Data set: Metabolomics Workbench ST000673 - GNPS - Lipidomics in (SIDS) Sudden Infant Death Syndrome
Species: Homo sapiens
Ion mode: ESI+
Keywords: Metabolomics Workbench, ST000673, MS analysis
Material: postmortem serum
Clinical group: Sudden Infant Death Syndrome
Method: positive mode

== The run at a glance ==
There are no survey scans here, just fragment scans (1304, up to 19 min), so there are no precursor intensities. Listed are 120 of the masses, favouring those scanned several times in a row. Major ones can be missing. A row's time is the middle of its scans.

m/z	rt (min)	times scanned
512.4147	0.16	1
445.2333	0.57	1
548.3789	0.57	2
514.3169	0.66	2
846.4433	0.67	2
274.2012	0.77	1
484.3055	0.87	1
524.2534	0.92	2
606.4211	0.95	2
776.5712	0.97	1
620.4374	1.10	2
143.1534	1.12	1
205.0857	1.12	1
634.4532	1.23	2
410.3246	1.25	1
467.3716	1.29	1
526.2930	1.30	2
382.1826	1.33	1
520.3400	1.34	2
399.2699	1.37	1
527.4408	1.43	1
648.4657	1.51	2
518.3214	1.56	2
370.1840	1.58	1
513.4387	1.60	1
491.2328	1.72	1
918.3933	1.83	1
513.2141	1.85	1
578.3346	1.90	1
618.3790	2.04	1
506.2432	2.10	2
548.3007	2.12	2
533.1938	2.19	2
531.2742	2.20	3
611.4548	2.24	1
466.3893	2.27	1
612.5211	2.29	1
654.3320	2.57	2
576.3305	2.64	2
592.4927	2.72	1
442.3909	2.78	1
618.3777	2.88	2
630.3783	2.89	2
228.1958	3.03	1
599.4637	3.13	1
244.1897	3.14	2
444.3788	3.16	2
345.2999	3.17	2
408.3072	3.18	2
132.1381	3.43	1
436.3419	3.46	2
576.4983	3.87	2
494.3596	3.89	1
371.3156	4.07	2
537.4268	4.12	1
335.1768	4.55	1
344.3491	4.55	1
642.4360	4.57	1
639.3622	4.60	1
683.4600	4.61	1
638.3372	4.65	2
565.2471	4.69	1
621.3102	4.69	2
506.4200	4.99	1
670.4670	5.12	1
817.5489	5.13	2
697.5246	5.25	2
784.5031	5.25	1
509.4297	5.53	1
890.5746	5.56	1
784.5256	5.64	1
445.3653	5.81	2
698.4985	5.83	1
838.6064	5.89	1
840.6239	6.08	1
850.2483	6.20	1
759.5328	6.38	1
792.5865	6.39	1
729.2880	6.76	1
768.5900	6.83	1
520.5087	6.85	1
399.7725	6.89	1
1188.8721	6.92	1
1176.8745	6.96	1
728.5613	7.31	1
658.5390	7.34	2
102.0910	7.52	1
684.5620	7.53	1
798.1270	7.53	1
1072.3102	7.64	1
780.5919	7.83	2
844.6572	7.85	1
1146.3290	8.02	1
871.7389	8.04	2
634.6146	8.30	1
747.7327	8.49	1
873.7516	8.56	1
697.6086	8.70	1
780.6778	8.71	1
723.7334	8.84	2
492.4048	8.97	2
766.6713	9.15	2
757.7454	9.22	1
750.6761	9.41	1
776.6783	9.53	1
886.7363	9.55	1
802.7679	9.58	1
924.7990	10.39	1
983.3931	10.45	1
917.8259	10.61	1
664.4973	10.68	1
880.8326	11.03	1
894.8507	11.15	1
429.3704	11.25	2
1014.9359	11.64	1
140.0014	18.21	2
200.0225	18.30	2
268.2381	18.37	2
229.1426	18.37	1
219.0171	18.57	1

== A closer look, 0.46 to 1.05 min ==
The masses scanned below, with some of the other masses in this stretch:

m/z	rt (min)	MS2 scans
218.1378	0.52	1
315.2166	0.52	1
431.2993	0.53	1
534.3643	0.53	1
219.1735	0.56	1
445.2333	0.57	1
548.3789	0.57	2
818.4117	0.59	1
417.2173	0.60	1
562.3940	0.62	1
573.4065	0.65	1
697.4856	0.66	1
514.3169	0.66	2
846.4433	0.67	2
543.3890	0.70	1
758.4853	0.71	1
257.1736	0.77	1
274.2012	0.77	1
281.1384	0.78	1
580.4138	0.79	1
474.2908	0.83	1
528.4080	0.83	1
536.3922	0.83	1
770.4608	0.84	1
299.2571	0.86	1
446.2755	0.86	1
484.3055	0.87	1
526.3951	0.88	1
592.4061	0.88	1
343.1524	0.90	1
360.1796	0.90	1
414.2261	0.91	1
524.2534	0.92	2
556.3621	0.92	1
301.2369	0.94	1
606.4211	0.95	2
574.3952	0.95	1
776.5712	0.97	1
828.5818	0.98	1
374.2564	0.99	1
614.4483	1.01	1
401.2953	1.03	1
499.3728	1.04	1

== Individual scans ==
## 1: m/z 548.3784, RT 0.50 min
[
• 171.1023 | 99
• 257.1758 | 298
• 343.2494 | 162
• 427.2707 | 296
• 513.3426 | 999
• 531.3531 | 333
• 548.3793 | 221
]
Neutral losses: NH3 to 531.3531, H2O + NH3 to 513.3426. C28H54NO9+; most likely C28H50O9 as [M+NH4]+. No structure assigned.

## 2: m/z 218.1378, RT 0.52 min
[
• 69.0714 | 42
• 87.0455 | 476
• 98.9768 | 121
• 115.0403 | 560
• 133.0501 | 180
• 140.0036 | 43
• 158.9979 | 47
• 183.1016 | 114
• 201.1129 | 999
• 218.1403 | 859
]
Neutral losses: NH3 to 201.1129, H2O + NH3 to 183.1016. No formula scored well. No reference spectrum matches.

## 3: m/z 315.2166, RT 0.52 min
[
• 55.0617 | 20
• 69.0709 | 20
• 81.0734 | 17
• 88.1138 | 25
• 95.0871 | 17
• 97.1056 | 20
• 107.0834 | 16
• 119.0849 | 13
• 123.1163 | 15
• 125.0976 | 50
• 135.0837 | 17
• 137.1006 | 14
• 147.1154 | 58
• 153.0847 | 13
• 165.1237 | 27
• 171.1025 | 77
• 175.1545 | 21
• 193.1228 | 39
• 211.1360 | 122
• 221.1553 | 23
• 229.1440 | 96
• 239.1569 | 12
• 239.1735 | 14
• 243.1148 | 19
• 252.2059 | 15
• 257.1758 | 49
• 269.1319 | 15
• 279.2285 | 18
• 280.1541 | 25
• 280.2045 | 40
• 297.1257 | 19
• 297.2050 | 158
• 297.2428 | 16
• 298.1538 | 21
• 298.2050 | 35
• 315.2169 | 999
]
Tentative composition C17H31O5+. The call may need more than this one scan.

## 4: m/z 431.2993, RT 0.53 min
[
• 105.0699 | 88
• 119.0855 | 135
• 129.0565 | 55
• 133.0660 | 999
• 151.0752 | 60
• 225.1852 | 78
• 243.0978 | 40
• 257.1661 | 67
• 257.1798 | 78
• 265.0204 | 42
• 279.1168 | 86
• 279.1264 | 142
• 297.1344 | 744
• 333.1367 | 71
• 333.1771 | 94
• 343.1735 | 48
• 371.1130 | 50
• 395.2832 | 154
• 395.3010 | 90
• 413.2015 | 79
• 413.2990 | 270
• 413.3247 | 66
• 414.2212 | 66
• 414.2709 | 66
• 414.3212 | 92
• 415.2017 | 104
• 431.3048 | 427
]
Small ions: 119.0855 C9H11+, 105.0699 C8H9+. No formula scored well. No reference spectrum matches.

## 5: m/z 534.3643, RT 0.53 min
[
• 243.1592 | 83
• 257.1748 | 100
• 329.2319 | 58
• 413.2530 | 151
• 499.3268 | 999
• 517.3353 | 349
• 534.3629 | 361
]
Tentative composition C27H52NO9+.

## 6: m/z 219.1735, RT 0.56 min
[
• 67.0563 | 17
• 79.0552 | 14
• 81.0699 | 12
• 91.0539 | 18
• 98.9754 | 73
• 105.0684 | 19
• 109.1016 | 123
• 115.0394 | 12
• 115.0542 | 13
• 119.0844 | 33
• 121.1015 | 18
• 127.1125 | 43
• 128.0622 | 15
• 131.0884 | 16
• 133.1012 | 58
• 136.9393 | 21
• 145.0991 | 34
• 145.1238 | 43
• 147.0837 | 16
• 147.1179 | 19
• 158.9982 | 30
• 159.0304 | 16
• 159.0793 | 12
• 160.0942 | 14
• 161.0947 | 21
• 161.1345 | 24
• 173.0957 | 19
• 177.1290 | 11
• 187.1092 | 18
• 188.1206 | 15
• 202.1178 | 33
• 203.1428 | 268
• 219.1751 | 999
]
Composition C15H23O+; not identified further.

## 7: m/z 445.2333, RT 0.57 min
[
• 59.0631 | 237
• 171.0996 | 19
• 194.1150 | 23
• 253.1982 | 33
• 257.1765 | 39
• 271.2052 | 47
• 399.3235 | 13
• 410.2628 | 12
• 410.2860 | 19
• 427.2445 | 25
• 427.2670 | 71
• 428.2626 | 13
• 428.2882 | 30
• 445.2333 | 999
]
Tentative composition C24H33N2O6+. This ion alone may not settle the call.

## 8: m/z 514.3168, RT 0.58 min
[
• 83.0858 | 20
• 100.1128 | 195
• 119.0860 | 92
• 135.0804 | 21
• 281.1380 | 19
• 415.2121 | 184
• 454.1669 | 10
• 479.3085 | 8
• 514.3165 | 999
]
Ranked ion formulas (unconfirmed): C30H44NO6+, score 0.78. Assuming C30H44NO6+: fragment formulas: 415.2121 C24H31O6+, 281.1380 C15H21O5+, 135.0804 C9H11O+, 119.0860 C9H11+, 100.1128 C6H14N+, 83.0858 C6H11+. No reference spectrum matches.

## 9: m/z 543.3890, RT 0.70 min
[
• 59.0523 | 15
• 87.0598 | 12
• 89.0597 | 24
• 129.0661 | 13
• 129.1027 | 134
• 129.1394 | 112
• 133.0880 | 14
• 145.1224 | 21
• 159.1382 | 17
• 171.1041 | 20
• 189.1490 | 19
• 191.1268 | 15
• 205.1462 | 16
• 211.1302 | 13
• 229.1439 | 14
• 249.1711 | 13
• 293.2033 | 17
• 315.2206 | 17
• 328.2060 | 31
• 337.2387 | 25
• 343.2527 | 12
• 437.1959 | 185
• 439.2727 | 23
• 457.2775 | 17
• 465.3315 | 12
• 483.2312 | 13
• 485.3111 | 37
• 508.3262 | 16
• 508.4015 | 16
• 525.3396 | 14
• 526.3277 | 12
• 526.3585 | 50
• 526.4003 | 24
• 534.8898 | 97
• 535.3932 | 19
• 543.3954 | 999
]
Small ions: 159.1382 C9H19O2+, 129.1394 C7H17N2+, 129.1027 C6H13N2O+, 129.0661 C5H9N2O2+, 89.0597 C4H9O2+. No formula scored well. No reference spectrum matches.

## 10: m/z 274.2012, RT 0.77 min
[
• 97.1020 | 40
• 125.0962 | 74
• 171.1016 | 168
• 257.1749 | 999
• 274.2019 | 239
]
Assigned product ions: 257.1749 C14H25O4+, 171.1016 C9H15O3+. Composition C14H28NO4+; not identified further.

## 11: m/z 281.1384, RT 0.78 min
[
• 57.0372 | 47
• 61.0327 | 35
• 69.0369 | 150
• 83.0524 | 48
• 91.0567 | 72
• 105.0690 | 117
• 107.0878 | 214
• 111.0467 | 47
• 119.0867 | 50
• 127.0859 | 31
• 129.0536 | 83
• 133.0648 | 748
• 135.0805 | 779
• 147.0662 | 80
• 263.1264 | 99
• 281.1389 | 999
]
Neutral losses: C6H10O4 to 135.0805. Tentative composition C15H21O5+. A better scan would help confirm this.

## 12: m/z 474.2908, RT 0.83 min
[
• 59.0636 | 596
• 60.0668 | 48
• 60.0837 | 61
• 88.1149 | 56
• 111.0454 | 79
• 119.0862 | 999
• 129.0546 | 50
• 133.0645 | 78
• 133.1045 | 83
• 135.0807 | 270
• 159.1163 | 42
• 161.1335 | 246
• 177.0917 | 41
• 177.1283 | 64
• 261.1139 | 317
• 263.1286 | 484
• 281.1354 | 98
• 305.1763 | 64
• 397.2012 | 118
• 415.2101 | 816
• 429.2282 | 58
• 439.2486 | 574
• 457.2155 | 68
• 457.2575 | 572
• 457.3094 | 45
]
Small ions: 161.1335 C12H17+, 135.0807 C9H11O+, 119.0862 C9H11+. No formula scored well. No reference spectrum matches.

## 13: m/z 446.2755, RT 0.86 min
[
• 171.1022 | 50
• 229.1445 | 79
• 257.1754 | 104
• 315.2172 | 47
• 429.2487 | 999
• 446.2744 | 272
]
Neutral losses: NH3 to 429.2487. Small ions: 171.1022 C9H15O3+. Ranked ion formulas (unconfirmed): C22H40NO8+, score 0.79. If right, neutral C22H36O8, [M+NH4]+. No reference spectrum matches.

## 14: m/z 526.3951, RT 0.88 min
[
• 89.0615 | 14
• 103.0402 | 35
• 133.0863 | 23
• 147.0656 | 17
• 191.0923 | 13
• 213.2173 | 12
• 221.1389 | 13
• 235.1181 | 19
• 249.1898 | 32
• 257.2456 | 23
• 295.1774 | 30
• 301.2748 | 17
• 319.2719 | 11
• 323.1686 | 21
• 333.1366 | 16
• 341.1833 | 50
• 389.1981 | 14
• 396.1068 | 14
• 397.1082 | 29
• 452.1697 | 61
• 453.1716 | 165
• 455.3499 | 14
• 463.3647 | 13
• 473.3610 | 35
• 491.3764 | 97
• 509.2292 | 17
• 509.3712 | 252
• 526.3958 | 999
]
Neutral losses: NH3 to 509.3712. Tentative composition C26H56NO9+. The call may need more than this one scan.

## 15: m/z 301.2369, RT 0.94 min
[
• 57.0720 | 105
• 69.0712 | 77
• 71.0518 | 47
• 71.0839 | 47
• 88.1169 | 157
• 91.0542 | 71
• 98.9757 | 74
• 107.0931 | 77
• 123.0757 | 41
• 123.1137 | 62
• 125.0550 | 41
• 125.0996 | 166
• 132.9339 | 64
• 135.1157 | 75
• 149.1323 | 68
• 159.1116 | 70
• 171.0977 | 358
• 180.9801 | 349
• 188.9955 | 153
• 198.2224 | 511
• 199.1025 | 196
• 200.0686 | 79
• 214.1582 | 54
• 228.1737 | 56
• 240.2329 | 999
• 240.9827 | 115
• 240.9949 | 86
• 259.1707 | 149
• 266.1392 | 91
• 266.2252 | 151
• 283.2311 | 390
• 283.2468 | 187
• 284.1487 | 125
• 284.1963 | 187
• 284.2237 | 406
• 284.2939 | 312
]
Small ions: 91.0542 C7H7+. No formula scored well. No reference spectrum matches.

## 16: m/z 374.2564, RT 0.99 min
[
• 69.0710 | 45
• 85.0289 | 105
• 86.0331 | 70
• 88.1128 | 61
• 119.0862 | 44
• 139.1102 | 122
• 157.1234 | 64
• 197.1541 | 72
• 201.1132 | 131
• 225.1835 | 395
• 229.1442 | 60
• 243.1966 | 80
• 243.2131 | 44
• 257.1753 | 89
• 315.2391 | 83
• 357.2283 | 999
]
Small ions: 88.1128 C5H14N+, 85.0289 C4H5O2+. No formula scored well. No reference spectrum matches.

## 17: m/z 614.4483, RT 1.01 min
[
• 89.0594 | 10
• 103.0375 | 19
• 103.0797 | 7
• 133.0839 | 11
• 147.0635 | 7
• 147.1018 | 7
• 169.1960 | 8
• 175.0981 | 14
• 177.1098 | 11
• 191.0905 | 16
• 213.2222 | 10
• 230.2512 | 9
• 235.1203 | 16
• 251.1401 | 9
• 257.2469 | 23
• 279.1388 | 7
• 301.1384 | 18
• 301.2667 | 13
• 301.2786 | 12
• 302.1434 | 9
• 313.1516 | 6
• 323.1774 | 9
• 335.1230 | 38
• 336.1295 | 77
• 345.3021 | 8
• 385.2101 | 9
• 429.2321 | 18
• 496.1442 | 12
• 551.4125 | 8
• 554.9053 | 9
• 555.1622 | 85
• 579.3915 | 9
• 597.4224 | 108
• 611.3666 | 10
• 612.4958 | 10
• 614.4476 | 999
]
Neutral losses: NH3 to 597.4224. Tentative composition C30H64NO11+. The call may need more than this one scan.

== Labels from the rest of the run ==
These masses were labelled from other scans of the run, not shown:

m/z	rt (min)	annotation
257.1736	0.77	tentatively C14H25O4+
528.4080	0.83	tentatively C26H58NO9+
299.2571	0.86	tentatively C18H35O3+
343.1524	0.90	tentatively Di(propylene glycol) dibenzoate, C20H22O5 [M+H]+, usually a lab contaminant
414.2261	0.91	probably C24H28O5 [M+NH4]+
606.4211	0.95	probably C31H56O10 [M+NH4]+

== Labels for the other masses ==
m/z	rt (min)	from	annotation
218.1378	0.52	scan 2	unknown
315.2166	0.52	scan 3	tentatively C17H31O5+
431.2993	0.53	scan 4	unknown
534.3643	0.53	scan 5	tentatively C27H52NO9+
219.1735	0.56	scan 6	C15H23O+
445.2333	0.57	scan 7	tentatively C24H33N2O6+
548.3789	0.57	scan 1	probably C28H50O9 [M+NH4]+
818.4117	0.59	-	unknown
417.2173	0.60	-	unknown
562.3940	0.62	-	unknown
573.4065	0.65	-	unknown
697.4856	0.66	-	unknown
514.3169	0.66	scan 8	unknown
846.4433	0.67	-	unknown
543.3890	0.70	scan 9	unknown
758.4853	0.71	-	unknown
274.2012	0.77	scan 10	C14H28NO4+
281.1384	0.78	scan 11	tentatively C15H21O5+
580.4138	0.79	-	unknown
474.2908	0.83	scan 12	unknown
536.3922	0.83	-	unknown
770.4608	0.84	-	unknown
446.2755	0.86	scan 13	unknown
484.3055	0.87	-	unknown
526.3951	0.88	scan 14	tentatively C26H56NO9+
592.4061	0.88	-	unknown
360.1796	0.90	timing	probably [M+NH4]+ of the molecule that gives 343.1524 (tentatively Di(propylene glycol) dibenzoate), usually a lab contaminant
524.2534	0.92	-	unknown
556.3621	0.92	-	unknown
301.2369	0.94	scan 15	unknown
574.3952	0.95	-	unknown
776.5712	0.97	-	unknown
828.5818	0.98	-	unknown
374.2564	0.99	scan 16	unknown
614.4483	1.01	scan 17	tentatively C30H64NO11+
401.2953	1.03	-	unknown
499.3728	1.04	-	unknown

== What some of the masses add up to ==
- At 0.90 min, 2 masses probably come from one molecule, tentatively Di(propylene glycol) dibenzoate (C20H22O5), usually a lab contaminant: 343.1524 [M+H]+ and 360.1796 [M+NH4]+.